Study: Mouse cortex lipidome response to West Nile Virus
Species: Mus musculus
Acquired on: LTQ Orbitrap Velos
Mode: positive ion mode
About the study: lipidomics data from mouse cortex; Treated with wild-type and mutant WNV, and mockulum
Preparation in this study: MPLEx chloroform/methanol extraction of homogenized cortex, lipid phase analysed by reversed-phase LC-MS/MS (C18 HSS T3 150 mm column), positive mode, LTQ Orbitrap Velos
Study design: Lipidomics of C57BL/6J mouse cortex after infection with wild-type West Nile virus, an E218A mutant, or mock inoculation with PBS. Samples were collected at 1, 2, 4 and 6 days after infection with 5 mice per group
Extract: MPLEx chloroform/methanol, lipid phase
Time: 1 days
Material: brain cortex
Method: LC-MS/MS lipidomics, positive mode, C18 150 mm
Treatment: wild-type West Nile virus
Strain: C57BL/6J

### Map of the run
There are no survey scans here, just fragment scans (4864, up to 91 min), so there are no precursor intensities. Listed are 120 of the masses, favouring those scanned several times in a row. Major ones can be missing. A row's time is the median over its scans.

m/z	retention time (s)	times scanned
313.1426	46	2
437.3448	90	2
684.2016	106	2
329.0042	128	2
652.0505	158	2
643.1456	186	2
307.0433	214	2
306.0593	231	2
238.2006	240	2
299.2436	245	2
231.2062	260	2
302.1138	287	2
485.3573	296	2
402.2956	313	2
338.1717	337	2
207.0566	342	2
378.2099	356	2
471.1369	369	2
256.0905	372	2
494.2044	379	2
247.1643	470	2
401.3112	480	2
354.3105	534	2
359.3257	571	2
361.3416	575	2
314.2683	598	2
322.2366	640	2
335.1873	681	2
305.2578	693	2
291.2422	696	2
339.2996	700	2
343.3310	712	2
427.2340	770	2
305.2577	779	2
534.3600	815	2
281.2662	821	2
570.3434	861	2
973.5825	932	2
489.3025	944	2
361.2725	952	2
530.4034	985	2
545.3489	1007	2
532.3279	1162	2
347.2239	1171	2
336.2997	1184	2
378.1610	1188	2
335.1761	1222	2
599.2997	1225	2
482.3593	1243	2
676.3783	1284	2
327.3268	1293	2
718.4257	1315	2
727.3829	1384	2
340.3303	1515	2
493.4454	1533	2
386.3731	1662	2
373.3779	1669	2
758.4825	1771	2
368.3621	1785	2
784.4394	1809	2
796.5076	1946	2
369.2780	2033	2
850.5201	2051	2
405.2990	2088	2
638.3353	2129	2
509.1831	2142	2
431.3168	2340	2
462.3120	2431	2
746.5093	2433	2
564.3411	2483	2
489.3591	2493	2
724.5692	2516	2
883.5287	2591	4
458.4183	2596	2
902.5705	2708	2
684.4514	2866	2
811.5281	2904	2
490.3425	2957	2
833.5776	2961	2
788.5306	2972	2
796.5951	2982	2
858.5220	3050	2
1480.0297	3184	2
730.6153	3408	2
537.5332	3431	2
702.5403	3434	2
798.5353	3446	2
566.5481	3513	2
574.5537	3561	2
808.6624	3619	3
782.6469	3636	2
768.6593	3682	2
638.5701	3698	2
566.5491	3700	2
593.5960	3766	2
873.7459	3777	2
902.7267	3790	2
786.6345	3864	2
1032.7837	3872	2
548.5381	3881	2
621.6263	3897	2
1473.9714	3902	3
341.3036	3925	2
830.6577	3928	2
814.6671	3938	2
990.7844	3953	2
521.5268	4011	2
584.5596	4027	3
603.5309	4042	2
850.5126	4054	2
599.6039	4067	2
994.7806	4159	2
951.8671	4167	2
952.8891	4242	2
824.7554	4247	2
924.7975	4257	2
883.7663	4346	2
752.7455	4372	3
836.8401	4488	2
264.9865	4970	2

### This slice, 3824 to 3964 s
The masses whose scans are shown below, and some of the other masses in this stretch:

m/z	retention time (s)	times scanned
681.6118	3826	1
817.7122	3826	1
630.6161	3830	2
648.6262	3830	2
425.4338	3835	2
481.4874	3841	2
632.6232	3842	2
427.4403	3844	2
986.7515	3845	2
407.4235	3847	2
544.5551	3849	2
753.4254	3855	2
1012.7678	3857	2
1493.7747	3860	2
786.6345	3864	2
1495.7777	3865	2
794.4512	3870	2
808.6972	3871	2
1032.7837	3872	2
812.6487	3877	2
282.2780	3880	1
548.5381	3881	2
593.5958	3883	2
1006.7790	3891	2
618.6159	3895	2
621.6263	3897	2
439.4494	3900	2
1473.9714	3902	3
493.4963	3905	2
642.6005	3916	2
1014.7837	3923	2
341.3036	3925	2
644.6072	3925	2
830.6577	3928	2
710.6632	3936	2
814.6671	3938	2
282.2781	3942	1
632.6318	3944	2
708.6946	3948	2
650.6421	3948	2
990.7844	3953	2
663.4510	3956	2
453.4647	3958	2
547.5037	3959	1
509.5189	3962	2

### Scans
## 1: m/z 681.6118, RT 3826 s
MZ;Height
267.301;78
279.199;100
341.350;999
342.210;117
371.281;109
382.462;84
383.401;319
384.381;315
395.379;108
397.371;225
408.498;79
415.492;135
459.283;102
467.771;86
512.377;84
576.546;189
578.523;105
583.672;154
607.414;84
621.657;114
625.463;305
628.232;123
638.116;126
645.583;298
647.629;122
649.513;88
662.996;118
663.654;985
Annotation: Tentative composition C41H81N2O5+. A better scan would help confirm this.

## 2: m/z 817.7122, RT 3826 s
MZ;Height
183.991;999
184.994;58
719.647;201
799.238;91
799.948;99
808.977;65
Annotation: Tentative composition C47H98N2O6P+. A better scan would help confirm this.

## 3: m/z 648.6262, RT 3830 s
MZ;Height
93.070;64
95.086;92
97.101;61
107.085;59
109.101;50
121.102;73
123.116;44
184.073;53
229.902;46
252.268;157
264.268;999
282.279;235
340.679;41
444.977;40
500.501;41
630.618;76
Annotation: Cer 18:1;O2/24:1, C42H81NO3, [M+H]+; ceramide by its class-specific fragments. Double-bond positions are not determined.
Peak formulas, by exact mass: m/z 93.070 C7H9+; m/z 95.086 C7H11+; m/z 97.101 C7H13+; m/z 107.085 C8H11+; m/z 109.101 C8H13+; m/z 121.102 C9H13+; m/z 123.116 C9H15+; m/z 252.268 C17H34N+; m/z 264.268 C18H34N+; m/z 282.279 C18H36NO+; m/z 500.501 C31H66NO3+ (loss of C11H16); m/z 630.618 C42H80NO2+ (loss of H2O)

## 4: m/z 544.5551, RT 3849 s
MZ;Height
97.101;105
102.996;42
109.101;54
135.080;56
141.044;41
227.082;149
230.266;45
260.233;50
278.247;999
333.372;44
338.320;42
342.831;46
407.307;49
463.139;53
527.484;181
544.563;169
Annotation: Fragments with one fitting formula: 109.101 C8H13+, 97.101 C7H13+. No confident formula. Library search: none.

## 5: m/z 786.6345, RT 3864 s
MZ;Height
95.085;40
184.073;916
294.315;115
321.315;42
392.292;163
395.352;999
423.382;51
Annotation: Composition C45H89NO7P+; not identified further.
Peak formulas, by exact mass: m/z 95.085 C7H11+; m/z 184.073 C5H15NO4P+; m/z 294.315 C20H40N+; m/z 321.315 C22H41O+; m/z 392.292 C20H43NO4P+; m/z 395.352 C25H47O3+; m/z 423.382 C27H51O3+

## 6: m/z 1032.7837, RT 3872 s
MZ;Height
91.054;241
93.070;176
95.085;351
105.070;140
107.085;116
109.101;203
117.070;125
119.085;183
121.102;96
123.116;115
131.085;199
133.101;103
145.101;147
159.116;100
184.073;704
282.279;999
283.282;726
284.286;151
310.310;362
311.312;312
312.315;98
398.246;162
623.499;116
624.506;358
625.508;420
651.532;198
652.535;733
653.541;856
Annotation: Fragments with one fitting formula: 159.116 C12H15+, 145.101 C11H13+, 133.101 C10H13+, 131.085 C10H11+, 123.116 C9H15+, 121.102 C9H13+, 119.085 C9H11+, 117.070 C9H9+, 109.101 C8H13+, 107.085 C8H11+, 105.070 C8H9+, 95.085 C7H11+, 93.070 C7H9+, 91.054 C7H7+. No confident formula. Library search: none.

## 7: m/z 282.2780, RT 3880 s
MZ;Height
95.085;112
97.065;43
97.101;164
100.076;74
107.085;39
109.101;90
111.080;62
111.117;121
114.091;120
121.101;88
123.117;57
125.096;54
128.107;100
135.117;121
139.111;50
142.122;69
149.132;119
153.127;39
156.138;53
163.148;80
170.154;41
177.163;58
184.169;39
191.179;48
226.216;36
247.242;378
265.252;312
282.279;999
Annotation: Composition C18H36NO+; not identified further. Likely class: Fatty Acyls.
Peak formulas, by exact mass: m/z 95.085 C7H11+ (loss of C11H25NO); m/z 97.065 C6H9O+ (loss of C12H27N); m/z 97.101 C7H13+ (loss of C11H23NO); m/z 100.076 C5H10NO+ (loss of C13H26); m/z 107.085 C8H11+; m/z 109.101 C8H13+ (loss of C10H23NO); m/z 111.080 C7H11O+ (loss of C11H25N); m/z 111.117 C8H15+ (loss of C10H21NO); m/z 114.091 C6H12NO+ (loss of C12H24); m/z 121.101 C9H13+; m/z 123.117 C9H15+ (loss of C9H21NO); m/z 125.096 C8H13O+ (loss of C10H23N); m/z 128.107 C7H14NO+ (loss of C11H22); m/z 135.117 C10H15+; m/z 139.111 C9H15O+ (loss of C9H21N); m/z 142.122 C8H16NO+ (loss of C10H20); m/z 149.132 C11H17+; m/z 153.127 C10H17O+ (loss of C8H19N); m/z 156.138 C9H18NO+ (loss of C9H18); m/z 170.154 C10H20NO+ (loss of C8H16); m/z 184.169 C11H22NO+ (loss of C7H14); m/z 226.216 C14H28NO+ (loss of C4H8); m/z 247.242 C18H31+ (loss of H2O + NH3); m/z 265.252 C18H33O+ (loss of NH3); m/z 282.279 C18H36NO+ precursor

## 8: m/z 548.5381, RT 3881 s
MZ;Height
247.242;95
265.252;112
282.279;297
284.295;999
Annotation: Composition C36H70NO2+; not identified further.
Peak formulas, by exact mass: m/z 247.242 C18H31+; m/z 265.252 C18H33O+; m/z 282.279 C18H36NO+; m/z 284.295 C18H38NO+

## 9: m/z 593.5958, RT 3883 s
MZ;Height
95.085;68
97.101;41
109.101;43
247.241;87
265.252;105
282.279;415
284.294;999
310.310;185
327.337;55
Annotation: Likely formula C38H76N2O2 ([M+H]+, ion C38H77N2O2+).
Ranked candidates for C38H76N2O2 [M+H]+: N-[1-(octadecanoylamino)ethyl]octadecanamide, CCCCCCCCCCCCCCCCCC(=O)NC(C)NC(=O)CCCCCCCCCCCCCCCCC, p=0.38; other, p=0.62
Peak formulas, by exact mass: m/z 95.085 C7H11+; m/z 97.101 C7H13+; m/z 109.101 C8H13+; m/z 247.241 C18H31+; m/z 265.252 C18H33O+; m/z 282.279 C18H36NO+; m/z 284.294 C18H38NO+; m/z 310.310 C20H40NO+; m/z 327.337 C20H43N2O+

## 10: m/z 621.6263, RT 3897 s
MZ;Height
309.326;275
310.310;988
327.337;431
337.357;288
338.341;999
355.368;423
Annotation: Likely formula C40H80N2O2 ([M+H]+, ion C40H81N2O2+).
Ranked candidates for C40H80N2O2 [M+H]+: CCCCCCCCCCCCCCCCCCCC(=O)NCCNC(=O)CCCCCCCCCCCCCCCCC (in silico), p=0.21; other, p=0.79
Peak formulas, by exact mass: m/z 309.326 C20H41N2+; m/z 310.310 C20H40NO+; m/z 327.337 C20H43N2O+; m/z 337.357 C22H45N2+; m/z 338.341 C22H44NO+; m/z 355.368 C22H47N2O+

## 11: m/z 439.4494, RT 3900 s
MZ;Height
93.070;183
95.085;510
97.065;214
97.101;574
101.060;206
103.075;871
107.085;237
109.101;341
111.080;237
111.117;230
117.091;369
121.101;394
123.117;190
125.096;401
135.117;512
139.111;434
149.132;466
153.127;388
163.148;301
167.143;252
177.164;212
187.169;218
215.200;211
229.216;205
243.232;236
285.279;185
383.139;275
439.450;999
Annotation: Likely formula C29H58O2 ([M+H]+, ion C29H59O2+).
Ranked candidates for C29H58O2 [M+H]+: Methyl octacosanoate, CCCCCCCCCCCCCCCCCCCCCCCCCCCC(=O)OC, p=0.24; ethyl heptacosanoate, CCCCCCCCCCCCCCCCCCCCCCCCCCC(=O)OCC, p=0.04; pentyl tetracosanoate, CCCCCCCCCCCCCCCCCCCCCCCC(=O)OCCCCC, p=0.04; other, p=0.68
Peak formulas, by exact mass: m/z 93.070 C7H9+; m/z 95.085 C7H11+; m/z 97.065 C6H9O+; m/z 97.101 C7H13+; m/z 101.060 C5H9O2+; m/z 103.075 C5H11O2+; m/z 107.085 C8H11+; m/z 109.101 C8H13+; m/z 111.080 C7H11O+; m/z 111.117 C8H15+; m/z 117.091 C6H13O2+; m/z 121.101 C9H13+; m/z 123.117 C9H15+; m/z 125.096 C8H13O+; m/z 135.117 C10H15+; m/z 139.111 C9H15O+; m/z 149.132 C11H17+; m/z 153.127 C10H17O+; m/z 163.148 C12H19+; m/z 167.143 C11H19O+; m/z 177.164 C13H21+; m/z 187.169 C11H23O2+; m/z 215.200 C13H27O2+; m/z 229.216 C14H29O2+; m/z 243.232 C15H31O2+ (loss of C14H28); m/z 285.279 C18H37O2+ (loss of C11H22); m/z 439.450 C29H59O2+ precursor

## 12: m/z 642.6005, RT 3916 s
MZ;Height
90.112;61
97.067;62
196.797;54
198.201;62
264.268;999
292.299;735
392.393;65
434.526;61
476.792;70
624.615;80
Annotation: Composition C39H80NO5+; not identified further.
Peak formulas, by exact mass: m/z 264.268 C18H34N+; m/z 292.299 C20H38N+

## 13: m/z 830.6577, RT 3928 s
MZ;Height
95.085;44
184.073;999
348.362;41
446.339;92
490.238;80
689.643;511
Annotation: Composition C47H93NO8P+; not identified further. Likely class: Glycerophospholipids.
Peak formulas, by exact mass: m/z 95.085 C7H11+; m/z 184.073 C5H15NO4P+; m/z 348.362 C24H46N+; m/z 446.339 C24H49NO4P+; m/z 689.643 C45H85O4+ (loss of C2H8NO4P)

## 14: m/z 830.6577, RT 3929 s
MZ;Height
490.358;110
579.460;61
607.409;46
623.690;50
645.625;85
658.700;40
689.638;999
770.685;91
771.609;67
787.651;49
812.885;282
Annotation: Fragments are those of a phosphatidylethanolamine. Mass fits PE 42:1, C47H92NO8P, as [M+H]+.

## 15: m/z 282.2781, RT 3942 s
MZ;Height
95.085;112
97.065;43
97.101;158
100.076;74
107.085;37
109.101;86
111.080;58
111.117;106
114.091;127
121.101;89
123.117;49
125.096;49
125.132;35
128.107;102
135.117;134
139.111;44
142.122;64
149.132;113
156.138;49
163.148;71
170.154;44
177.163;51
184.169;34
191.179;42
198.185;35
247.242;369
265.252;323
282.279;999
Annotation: Composition C18H36NO+; not identified further. Likely class: Fatty Acyls.
Peak formulas, by exact mass: m/z 95.085 C7H11+ (loss of C11H25NO); m/z 97.065 C6H9O+ (loss of C12H27N); m/z 97.101 C7H13+ (loss of C11H23NO); m/z 100.076 C5H10NO+ (loss of C13H26); m/z 107.085 C8H11+; m/z 109.101 C8H13+ (loss of C10H23NO); m/z 111.080 C7H11O+ (loss of C11H25N); m/z 111.117 C8H15+ (loss of C10H21NO); m/z 114.091 C6H12NO+ (loss of C12H24); m/z 121.101 C9H13+; m/z 123.117 C9H15+ (loss of C9H21NO); m/z 125.096 C8H13O+ (loss of C10H23N); m/z 125.132 C9H17+ (loss of C9H19NO); m/z 128.107 C7H14NO+ (loss of C11H22); m/z 135.117 C10H15+; m/z 139.111 C9H15O+ (loss of C9H21N); m/z 142.122 C8H16NO+ (loss of C10H20); m/z 149.132 C11H17+; m/z 156.138 C9H18NO+ (loss of C9H18); m/z 170.154 C10H20NO+ (loss of C8H16); m/z 184.169 C11H22NO+ (loss of C7H14); m/z 198.185 C12H24NO+ (loss of C6H12); m/z 247.242 C18H31+ (loss of H2O + NH3); m/z 265.252 C18H33O+ (loss of NH3); m/z 282.279 C18H36NO+ precursor

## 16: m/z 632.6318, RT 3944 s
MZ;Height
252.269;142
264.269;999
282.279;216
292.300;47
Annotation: ceramide; Cer 18:1;O2/24:0; C42H83NO3; [M+H-H2O]+. Double-bond positions are not determined.
Peak formulas, by exact mass: m/z 252.269 C17H34N+; m/z 264.269 C18H34N+; m/z 282.279 C18H36NO+; m/z 292.300 C20H38N+

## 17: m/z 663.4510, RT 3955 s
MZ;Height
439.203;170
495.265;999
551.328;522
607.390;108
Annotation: Tris(2,4-di-tert-butylphenyl)phosphate, C42H63O4P, [M+H]+, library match (level 2). SMILES CC(C)(C)c1cc(C(C)(C)C)ccc1OP(=O)(Oc1ccc(C(C)(C)C)cc1C(C)(C)C)Oc1ccc(C(C)(C)C)cc1C(C)(C)C.
Peak formulas, by exact mass: m/z 439.203 C26H32O4P+; m/z 495.265 C30H40O4P+ (loss of C12H24); m/z 551.328 C34H48O4P+ (loss of C8H16); m/z 607.390 C38H56O4P+ (loss of C4H8)

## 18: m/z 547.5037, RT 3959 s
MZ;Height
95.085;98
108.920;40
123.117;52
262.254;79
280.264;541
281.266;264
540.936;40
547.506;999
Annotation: Fragments with one fitting formula: 123.117 C9H15+, 95.085 C7H11+. No confident formula. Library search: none.

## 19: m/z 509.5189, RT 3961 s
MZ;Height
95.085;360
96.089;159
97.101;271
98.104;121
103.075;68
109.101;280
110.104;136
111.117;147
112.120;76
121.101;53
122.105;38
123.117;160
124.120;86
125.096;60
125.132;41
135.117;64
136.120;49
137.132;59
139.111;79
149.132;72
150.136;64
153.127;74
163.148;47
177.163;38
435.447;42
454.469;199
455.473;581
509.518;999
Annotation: Fragments with one fitting formula: 163.148 C12H19+, 153.127 C10H17O+, 149.132 C11H17+, 137.132 C10H17+, 135.117 C10H15+, 125.132 C9H17+, 123.117 C9H15+, 121.101 C9H13+, 111.117 C8H15+, 109.101 C8H13+, 103.075 C5H11O2+, 97.101 C7H13+, 95.085 C7H11+. No confident formula. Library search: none.

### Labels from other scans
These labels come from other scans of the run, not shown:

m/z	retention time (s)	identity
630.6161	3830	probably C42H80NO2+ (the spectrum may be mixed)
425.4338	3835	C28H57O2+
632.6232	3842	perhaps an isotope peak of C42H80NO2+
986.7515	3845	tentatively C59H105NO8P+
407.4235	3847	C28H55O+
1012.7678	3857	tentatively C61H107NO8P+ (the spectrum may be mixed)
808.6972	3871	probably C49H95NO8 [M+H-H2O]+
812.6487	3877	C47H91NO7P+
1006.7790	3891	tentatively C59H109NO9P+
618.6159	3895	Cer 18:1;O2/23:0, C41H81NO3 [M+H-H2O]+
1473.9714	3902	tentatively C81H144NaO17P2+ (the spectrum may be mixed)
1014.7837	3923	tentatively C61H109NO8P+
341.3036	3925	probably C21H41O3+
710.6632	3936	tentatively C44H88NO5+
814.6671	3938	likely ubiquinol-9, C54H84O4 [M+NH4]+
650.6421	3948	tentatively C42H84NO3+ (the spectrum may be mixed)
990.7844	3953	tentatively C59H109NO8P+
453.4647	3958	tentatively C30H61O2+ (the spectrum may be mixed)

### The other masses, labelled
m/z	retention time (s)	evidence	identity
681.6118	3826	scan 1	tentatively C41H81N2O5+
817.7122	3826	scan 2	tentatively C47H98N2O6P+
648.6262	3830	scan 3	Cer 18:1;O2/24:1, C42H81NO3 [M+H]+
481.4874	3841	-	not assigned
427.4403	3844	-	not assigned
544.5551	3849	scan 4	not assigned
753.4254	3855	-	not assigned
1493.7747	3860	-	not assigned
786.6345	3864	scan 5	C45H89NO7P+
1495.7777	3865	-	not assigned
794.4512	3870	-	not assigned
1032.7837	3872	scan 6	not assigned
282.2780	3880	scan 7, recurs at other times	C18H36NO+ (perhaps background, or a peak's tail)
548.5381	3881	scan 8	C36H70NO2+
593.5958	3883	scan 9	probably C38H76N2O2 [M+H]+
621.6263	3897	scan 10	probably C40H80N2O2 [M+H]+
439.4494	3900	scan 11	probably C29H58O2 [M+H]+
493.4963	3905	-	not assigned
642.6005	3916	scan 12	C39H80NO5+
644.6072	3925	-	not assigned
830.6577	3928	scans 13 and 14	PE 42:1, C47H92NO8P [M+H]+
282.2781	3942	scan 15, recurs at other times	C18H36NO+ (perhaps background, or a peak's tail)
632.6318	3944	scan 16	Cer 18:1;O2/24:0, C42H83NO3 [M+H-H2O]+
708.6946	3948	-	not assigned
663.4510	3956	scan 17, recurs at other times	putatively Tris(2,4-di-tert-butylphenyl)phosphate, C42H63O4P [M+H]+, usually a lab contaminant (perhaps background, or a peak's tail)
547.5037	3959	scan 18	not assigned
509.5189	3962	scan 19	not assigned